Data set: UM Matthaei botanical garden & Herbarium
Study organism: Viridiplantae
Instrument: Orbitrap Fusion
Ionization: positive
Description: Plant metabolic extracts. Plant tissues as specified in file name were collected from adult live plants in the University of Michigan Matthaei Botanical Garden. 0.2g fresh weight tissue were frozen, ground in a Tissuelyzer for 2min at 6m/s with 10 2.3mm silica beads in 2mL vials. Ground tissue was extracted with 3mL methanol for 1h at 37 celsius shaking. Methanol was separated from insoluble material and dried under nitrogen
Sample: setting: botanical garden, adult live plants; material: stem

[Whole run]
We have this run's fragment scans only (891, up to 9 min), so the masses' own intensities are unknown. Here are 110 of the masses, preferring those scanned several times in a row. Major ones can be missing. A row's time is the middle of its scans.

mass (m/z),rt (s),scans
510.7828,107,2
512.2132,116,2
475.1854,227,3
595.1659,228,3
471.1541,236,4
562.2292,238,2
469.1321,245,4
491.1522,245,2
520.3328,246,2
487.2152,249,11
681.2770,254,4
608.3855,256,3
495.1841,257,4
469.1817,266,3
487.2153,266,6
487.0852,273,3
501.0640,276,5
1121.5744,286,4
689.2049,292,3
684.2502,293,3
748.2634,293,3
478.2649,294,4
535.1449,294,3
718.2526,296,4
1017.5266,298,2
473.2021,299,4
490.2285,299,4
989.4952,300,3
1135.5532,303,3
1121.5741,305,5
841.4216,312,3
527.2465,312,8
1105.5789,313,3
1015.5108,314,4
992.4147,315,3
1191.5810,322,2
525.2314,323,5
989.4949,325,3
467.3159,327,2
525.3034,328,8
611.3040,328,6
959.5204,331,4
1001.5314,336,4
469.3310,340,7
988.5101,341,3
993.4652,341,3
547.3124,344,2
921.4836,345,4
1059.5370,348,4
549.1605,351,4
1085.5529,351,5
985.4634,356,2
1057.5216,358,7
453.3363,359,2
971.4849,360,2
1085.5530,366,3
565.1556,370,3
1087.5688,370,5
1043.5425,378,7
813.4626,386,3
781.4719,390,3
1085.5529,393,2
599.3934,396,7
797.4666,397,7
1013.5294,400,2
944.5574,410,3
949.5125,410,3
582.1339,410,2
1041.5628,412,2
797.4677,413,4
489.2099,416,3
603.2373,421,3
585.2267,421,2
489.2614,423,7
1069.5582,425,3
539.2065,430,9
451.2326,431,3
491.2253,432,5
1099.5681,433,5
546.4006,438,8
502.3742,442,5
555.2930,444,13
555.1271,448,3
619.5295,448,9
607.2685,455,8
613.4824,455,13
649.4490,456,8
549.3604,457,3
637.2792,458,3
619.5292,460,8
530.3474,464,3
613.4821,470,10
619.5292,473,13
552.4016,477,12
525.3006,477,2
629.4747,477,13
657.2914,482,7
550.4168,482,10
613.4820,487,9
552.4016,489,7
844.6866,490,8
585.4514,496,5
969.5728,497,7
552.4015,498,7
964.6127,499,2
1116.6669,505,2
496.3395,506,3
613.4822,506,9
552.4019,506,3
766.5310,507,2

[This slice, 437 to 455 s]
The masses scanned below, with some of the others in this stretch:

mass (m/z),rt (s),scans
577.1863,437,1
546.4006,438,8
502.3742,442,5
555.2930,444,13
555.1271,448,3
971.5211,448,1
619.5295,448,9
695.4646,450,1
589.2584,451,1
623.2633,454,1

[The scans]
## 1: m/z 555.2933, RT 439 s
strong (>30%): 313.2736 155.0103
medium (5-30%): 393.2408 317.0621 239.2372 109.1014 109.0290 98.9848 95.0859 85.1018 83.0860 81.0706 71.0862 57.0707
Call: Probably LPI 16:0, C25H49O12P, as [M+H-H2O]+.
Peak formulas, by exact mass: 393.2408: C19H38O6P+ | 317.0621: C9H18O10P+ | 313.2736: C19H37O3+ | 239.2372: C16H31O+ | 155.0103: C3H8O5P+ | 109.1014: C8H13+ | 109.0290: C6H5O2+ | 98.9848: H4O4P+ | 95.0859: C7H11+ | 85.1018: C6H13+ | 83.0860: C6H11+ | 81.0706: C6H9+ | 71.0862: C5H11+ | 57.0707: C4H9+

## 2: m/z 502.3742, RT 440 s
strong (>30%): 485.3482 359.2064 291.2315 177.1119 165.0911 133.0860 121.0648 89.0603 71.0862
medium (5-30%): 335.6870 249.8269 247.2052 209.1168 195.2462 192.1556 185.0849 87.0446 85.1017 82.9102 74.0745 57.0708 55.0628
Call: Ion C27H52NO7+, likely [M+NH4]+ of C27H48O7; structure open. Likely class: Benzene and substituted derivatives.
Peak formulas, by exact mass: 485.3482: C27H49O7+ (NH3 lost) | 359.2064: C18H31O7+ | 247.2052: C17H27O+ | 209.1168: C12H17O3+ | 165.0911: C10H13O2+ | 121.0648: C8H9O+ | 87.0446: C4H7O2+ | 85.1017: C6H13+ | 71.0862: C5H11+ | 57.0708: C4H9+
Candidates for C27H48O7 [M+NH4]+, with the chance of each: CCCCCCC(C)(C)c1ccc(OCCOCCOCCOCCOCCOCCO)cc1: 0.21 | CCCCCCCCCc1ccc(OCCOCCOCCOCCOCCOCCO)cc1: 0.14 | something else: 0.65

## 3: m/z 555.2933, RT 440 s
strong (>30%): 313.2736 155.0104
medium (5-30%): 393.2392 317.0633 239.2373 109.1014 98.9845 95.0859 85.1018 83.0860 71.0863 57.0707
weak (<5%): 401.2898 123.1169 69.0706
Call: Probably LPI 16:0, C25H49O12P, as [M+H-H2O]+.
Peak formulas, by exact mass: 401.2898: C22H41O6+ | 393.2392: C19H38O6P+ | 317.0633: C9H18O10P+ | 313.2736: C19H37O3+ | 239.2373: C16H31O+ | 155.0104: C3H8O5P+ | 123.1169: C9H15+ | 109.1014: C8H13+ | 98.9845: H4O4P+ | 95.0859: C7H11+ | 85.1018: C6H13+ | 83.0860: C6H11+ | 71.0863: C5H11+ | 69.0706: C5H9+ | 57.0707: C4H9+

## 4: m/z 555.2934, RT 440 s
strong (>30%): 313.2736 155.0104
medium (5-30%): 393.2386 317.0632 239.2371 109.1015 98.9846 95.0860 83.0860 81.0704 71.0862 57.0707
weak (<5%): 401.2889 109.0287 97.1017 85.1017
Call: Probably LPI 16:0, C25H49O12P, as [M+H-H2O]+.
Peak formulas, by exact mass: 401.2889: C22H41O6+ | 393.2386: C19H38O6P+ | 317.0632: C9H18O10P+ | 313.2736: C19H37O3+ | 239.2371: C16H31O+ | 155.0104: C3H8O5P+ | 109.1015: C8H13+ | 109.0287: C6H5O2+ | 98.9846: H4O4P+ | 97.1017: C7H13+ | 95.0860: C7H11+ | 85.1017: C6H13+ | 83.0860: C6H11+ | 81.0704: C6H9+ | 71.0862: C5H11+ | 57.0707: C4H9+

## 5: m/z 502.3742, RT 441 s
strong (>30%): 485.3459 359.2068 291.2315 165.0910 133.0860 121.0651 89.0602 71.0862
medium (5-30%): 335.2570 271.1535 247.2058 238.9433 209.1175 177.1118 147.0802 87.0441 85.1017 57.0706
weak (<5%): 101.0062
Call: Ion C27H52NO7+, likely [M+NH4]+ of C27H48O7; structure open. Likely class: Benzene and substituted derivatives.
Peak formulas, by exact mass: 485.3459: C27H49O7+ (NH3 lost) | 359.2068: C18H31O7+ | 271.1535: C14H23O5+ | 247.2058: C17H27O+ | 209.1175: C12H17O3+ | 165.0910: C10H13O2+ | 147.0802: C10H11O+ | 121.0651: C8H9O+ | 87.0441: C4H7O2+ | 85.1017: C6H13+ | 71.0862: C5H11+ | 57.0706: C4H9+
Candidates for C27H48O7 [M+NH4]+, with the chance of each: CCCCCCC(C)(C)c1ccc(OCCOCCOCCOCCOCCOCCO)cc1: 0.21 | CCCCCCCCCc1ccc(OCCOCCOCCOCCOCCOCCO)cc1: 0.14 | something else: 0.65

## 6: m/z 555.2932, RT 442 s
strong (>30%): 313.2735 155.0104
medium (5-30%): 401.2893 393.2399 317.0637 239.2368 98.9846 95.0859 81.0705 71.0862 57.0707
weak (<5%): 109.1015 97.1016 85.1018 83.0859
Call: Probably LPI 16:0, C25H49O12P, as [M+H-H2O]+.
Peak formulas, by exact mass: 401.2893: C22H41O6+ | 393.2399: C19H38O6P+ | 317.0637: C9H18O10P+ | 313.2735: C19H37O3+ | 239.2368: C16H31O+ | 155.0104: C3H8O5P+ | 109.1015: C8H13+ | 98.9846: H4O4P+ | 97.1016: C7H13+ | 95.0859: C7H11+ | 85.1018: C6H13+ | 83.0859: C6H11+ | 81.0705: C6H9+ | 71.0862: C5H11+ | 57.0707: C4H9+

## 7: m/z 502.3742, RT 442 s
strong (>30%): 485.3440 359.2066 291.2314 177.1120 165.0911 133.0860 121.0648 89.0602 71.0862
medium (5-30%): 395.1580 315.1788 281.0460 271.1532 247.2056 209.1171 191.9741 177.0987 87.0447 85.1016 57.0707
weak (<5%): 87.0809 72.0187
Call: Ion C27H52NO7+, likely [M+NH4]+ of C27H48O7; structure open. Likely class: Benzene and substituted derivatives.
Peak formulas, by exact mass: 359.2066: C18H31O7+ | 271.1532: C14H23O5+ | 247.2056: C17H27O+ | 209.1171: C12H17O3+ | 165.0911: C10H13O2+ | 121.0648: C8H9O+ | 87.0809: C5H11O+ | 87.0447: C4H7O2+ | 85.1016: C6H13+ | 71.0862: C5H11+ | 57.0707: C4H9+
Candidates for C27H48O7 [M+NH4]+, with the chance of each: CCCCCCC(C)(C)c1ccc(OCCOCCOCCOCCOCCOCCO)cc1: 0.21 | CCCCCCCCCc1ccc(OCCOCCOCCOCCOCCOCCO)cc1: 0.14 | something else: 0.65

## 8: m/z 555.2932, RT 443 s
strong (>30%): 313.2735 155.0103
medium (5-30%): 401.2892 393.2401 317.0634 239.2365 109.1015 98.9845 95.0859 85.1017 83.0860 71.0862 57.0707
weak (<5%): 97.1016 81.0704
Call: Probably LPI 16:0, C25H49O12P, as [M+H-H2O]+.
Peak formulas, by exact mass: 401.2892: C22H41O6+ | 393.2401: C19H38O6P+ | 317.0634: C9H18O10P+ | 313.2735: C19H37O3+ | 239.2365: C16H31O+ | 155.0103: C3H8O5P+ | 109.1015: C8H13+ | 98.9845: H4O4P+ | 97.1016: C7H13+ | 95.0859: C7H11+ | 85.1017: C6H13+ | 83.0860: C6H11+ | 81.0704: C6H9+ | 71.0862: C5H11+ | 57.0707: C4H9+

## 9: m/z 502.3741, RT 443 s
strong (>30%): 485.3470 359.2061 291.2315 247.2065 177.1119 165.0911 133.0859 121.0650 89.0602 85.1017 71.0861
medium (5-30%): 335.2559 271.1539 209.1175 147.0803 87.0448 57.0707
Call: Ion C27H52NO7+, likely [M+NH4]+ of C27H48O7; structure open.
Peak formulas, by exact mass: 485.3470: C27H49O7+ (NH3 lost) | 359.2061: C18H31O7+ | 271.1539: C14H23O5+ | 247.2065: C17H27O+ | 209.1175: C12H17O3+ | 165.0911: C10H13O2+ | 147.0803: C10H11O+ | 121.0650: C8H9O+ | 87.0448: C4H7O2+ | 85.1017: C6H13+ | 71.0861: C5H11+ | 57.0707: C4H9+
Candidates for C27H48O7 [M+NH4]+, with the chance of each: CCCCCCC(C)(C)c1ccc(OCCOCCOCCOCCOCCOCCO)cc1: 0.21 | CCCCCCCCCc1ccc(OCCOCCOCCOCCOCCOCCO)cc1: 0.14 | something else: 0.65

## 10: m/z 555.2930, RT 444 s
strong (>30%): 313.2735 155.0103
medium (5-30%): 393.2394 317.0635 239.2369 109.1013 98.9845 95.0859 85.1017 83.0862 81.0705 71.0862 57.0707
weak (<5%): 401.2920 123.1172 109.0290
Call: Probably LPI 16:0, C25H49O12P, as [M+H-H2O]+.
Peak formulas, by exact mass: 401.2920: C22H41O6+ | 393.2394: C19H38O6P+ | 317.0635: C9H18O10P+ | 313.2735: C19H37O3+ | 239.2369: C16H31O+ | 155.0103: C3H8O5P+ | 123.1172: C9H15+ | 109.1013: C8H13+ | 109.0290: C6H5O2+ | 98.9845: H4O4P+ | 95.0859: C7H11+ | 85.1017: C6H13+ | 83.0862: C6H11+ | 81.0705: C6H9+ | 71.0862: C5H11+ | 57.0707: C4H9+

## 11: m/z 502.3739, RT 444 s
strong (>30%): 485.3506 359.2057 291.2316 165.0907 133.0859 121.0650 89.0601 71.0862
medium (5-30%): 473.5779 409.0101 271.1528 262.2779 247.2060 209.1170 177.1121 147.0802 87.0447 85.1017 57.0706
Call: Ion C27H52NO7+, likely [M+NH4]+ of C27H48O7; structure open. Likely class: Benzene and substituted derivatives.
Peak formulas, by exact mass: 359.2057: C18H31O7+ | 247.2060: C17H27O+ | 209.1170: C12H17O3+ | 165.0907: C10H13O2+ | 147.0802: C10H11O+ | 121.0650: C8H9O+ | 87.0447: C4H7O2+ | 85.1017: C6H13+ | 71.0862: C5H11+ | 57.0706: C4H9+
Candidates for C27H48O7 [M+NH4]+, with the chance of each: CCCCCCC(C)(C)c1ccc(OCCOCCOCCOCCOCCOCCO)cc1: 0.21 | CCCCCCCCCc1ccc(OCCOCCOCCOCCOCCOCCO)cc1: 0.14 | something else: 0.65

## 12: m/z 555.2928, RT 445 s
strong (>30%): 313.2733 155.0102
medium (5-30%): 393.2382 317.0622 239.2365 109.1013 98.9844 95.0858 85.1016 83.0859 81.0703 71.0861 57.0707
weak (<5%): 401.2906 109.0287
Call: Probably LPI 16:0, C25H49O12P, as [M+H-H2O]+.
Peak formulas, by exact mass: 401.2906: C22H41O6+ | 317.0622: C9H18O10P+ | 313.2733: C19H37O3+ | 239.2365: C16H31O+ | 155.0102: C3H8O5P+ | 109.1013: C8H13+ | 109.0287: C6H5O2+ | 98.9844: H4O4P+ | 95.0858: C7H11+ | 85.1016: C6H13+ | 83.0859: C6H11+ | 81.0703: C6H9+ | 71.0861: C5H11+ | 57.0707: C4H9+

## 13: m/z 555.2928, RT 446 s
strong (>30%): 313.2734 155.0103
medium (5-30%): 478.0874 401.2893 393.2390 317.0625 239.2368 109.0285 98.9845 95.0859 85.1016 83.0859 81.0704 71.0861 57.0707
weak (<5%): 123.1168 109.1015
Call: Probably LPI 16:0, C25H49O12P, as [M+H-H2O]+.
Peak formulas, by exact mass: 401.2893: C22H41O6+ | 393.2390: C19H38O6P+ | 317.0625: C9H18O10P+ | 313.2734: C19H37O3+ | 239.2368: C16H31O+ | 155.0103: C3H8O5P+ | 123.1168: C9H15+ | 109.1015: C8H13+ | 109.0285: C6H5O2+ | 98.9845: H4O4P+ | 95.0859: C7H11+ | 85.1016: C6H13+ | 83.0859: C6H11+ | 81.0704: C6H9+ | 71.0861: C5H11+ | 57.0707: C4H9+

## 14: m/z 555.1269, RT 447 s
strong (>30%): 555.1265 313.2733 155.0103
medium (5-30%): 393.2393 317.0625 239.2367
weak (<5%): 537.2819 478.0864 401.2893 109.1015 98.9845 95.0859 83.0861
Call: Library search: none. No formula scored well. Small ions: 109.1015 C8H13+, 95.0859 C7H11+.

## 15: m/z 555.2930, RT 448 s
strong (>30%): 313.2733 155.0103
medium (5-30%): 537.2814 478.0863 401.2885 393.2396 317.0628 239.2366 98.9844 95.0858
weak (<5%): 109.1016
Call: Probably LPI 16:0, C25H49O12P, as [M+H-H2O]+.
Peak formulas, by exact mass: 537.2814: C25H46O10P+ (H2O lost) | 401.2885: C22H41O6+ | 393.2396: C19H38O6P+ | 317.0628: C9H18O10P+ | 313.2733: C19H37O3+ | 239.2366: C16H31O+ | 155.0103: C3H8O5P+ | 109.1016: C8H13+ | 98.9844: H4O4P+ | 95.0858: C7H11+

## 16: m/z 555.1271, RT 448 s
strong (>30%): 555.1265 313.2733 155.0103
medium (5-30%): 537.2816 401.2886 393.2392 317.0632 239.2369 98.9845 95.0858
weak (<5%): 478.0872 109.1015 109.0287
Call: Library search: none. No formula scored well. Small ions: 109.1015 C8H13+, 95.0858 C7H11+.

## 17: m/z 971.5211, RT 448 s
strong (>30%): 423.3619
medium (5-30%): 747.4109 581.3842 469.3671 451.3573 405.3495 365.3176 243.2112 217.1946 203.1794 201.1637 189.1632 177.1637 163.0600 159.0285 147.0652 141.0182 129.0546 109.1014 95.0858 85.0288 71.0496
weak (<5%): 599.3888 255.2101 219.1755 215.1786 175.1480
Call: Ion C49H79O19+, likely [M+H]+ of C49H78O19; structure open.
Peak formulas, by exact mass: 581.3842: C36H53O6+ | 469.3671: C31H49O3+ | 451.3573: C31H47O2+ | 423.3619: C30H47O+ | 255.2101: C19H27+ | 243.2112: C18H27+ | 219.1755: C15H23O+ | 217.1946: C16H25+ | 215.1786: C16H23+ | 203.1794: C15H23+ | 201.1637: C15H21+ | 189.1632: C14H21+ | 177.1637: C13H21+ | 175.1480: C13H19+ | 163.0600: C6H11O5+ | 159.0285: C6H7O5+ | 147.0652: C6H11O4+ | 141.0182: C6H5O4+ | 129.0546: C6H9O3+ | 109.1014: C8H13+ | 95.0858: C7H11+ | 85.0288: C4H5O2+ | 71.0496: C4H7O+

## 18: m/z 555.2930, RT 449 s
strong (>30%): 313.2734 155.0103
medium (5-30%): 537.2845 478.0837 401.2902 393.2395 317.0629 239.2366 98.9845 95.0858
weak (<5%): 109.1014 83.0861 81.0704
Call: Probably LPI 16:0, C25H49O12P, as [M+H-H2O]+.
Peak formulas, by exact mass: 537.2845: C25H46O10P+ (H2O lost) | 401.2902: C22H41O6+ | 393.2395: C19H38O6P+ | 317.0629: C9H18O10P+ | 313.2734: C19H37O3+ | 239.2366: C16H31O+ | 155.0103: C3H8O5P+ | 109.1014: C8H13+ | 98.9845: H4O4P+ | 95.0858: C7H11+ | 83.0861: C6H11+ | 81.0704: C6H9+

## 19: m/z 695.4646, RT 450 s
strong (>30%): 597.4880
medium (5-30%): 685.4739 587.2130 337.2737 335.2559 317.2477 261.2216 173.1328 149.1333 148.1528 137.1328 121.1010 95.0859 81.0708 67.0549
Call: Ion C39H68O8P+, likely [M+H]+ of C39H67O8P; structure open. Likely class: Glycerophospholipids.
Peak formulas, by exact mass: 597.4880: C39H65O4+ (H3PO4 lost) | 337.2737: C21H37O3+ | 317.2477: C21H33O2+ | 261.2216: C18H29O+ | 173.1328: C13H17+ | 149.1333: C11H17+ | 137.1328: C10H17+ | 121.1010: C9H13+ | 95.0859: C7H11+ | 81.0708: C6H9+ | 67.0549: C5H7+

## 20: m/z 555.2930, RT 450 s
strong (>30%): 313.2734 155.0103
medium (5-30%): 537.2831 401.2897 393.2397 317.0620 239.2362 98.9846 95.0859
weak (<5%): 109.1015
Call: Probably LPI 16:0, C25H49O12P, as [M+H-H2O]+.
Peak formulas, by exact mass: 537.2831: C25H46O10P+ (H2O lost) | 401.2897: C22H41O6+ | 393.2397: C19H38O6P+ | 317.0620: C9H18O10P+ | 313.2734: C19H37O3+ | 239.2362: C16H31O+ | 155.0103: C3H8O5P+ | 109.1015: C8H13+ | 98.9846: H4O4P+ | 95.0859: C7H11+

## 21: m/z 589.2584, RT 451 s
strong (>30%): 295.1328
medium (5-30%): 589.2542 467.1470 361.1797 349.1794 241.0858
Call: Tentative composition C38H37O6+.
Peak formulas, by exact mass: 589.2542: C38H37O6+ (precursor) | 467.1470: C29H23O6+ | 361.1797: C24H25O3+ | 349.1794: C23H25O3+ | 295.1328: C19H19O3+ | 241.0858: C15H13O3+

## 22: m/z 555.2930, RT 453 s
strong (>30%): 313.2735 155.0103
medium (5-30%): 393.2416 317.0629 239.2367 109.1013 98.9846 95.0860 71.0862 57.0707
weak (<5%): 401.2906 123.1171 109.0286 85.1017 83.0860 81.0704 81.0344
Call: Probably LPI 16:0, C25H49O12P, as [M+H-H2O]+.
Peak formulas, by exact mass: 401.2906: C22H41O6+ | 393.2416: C19H38O6P+ | 317.0629: C9H18O10P+ | 313.2735: C19H37O3+ | 239.2367: C16H31O+ | 155.0103: C3H8O5P+ | 123.1171: C9H15+ | 109.1013: C8H13+ | 109.0286: C6H5O2+ | 98.9846: H4O4P+ | 95.0860: C7H11+ | 85.1017: C6H13+ | 83.0860: C6H11+ | 81.0704: C6H9+ | 81.0344: C5H5O+ | 71.0862: C5H11+ | 57.0707: C4H9+

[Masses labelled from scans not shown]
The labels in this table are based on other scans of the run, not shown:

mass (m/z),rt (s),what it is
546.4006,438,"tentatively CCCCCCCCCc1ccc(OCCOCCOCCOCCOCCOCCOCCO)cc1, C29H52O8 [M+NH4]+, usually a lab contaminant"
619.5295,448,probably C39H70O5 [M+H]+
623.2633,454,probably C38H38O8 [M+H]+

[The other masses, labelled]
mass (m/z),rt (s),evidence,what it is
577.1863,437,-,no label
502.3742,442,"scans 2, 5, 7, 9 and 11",probably C27H48O7 [M+NH4]+
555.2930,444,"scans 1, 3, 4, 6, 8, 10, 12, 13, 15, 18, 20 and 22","likely LPI 16:0, C25H49O12P [M+H-H2O]+"
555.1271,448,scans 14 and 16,no label
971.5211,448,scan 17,probably C49H78O19 [M+H]+
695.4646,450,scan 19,probably C39H67O8P [M+H]+
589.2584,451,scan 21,tentatively C38H37O6+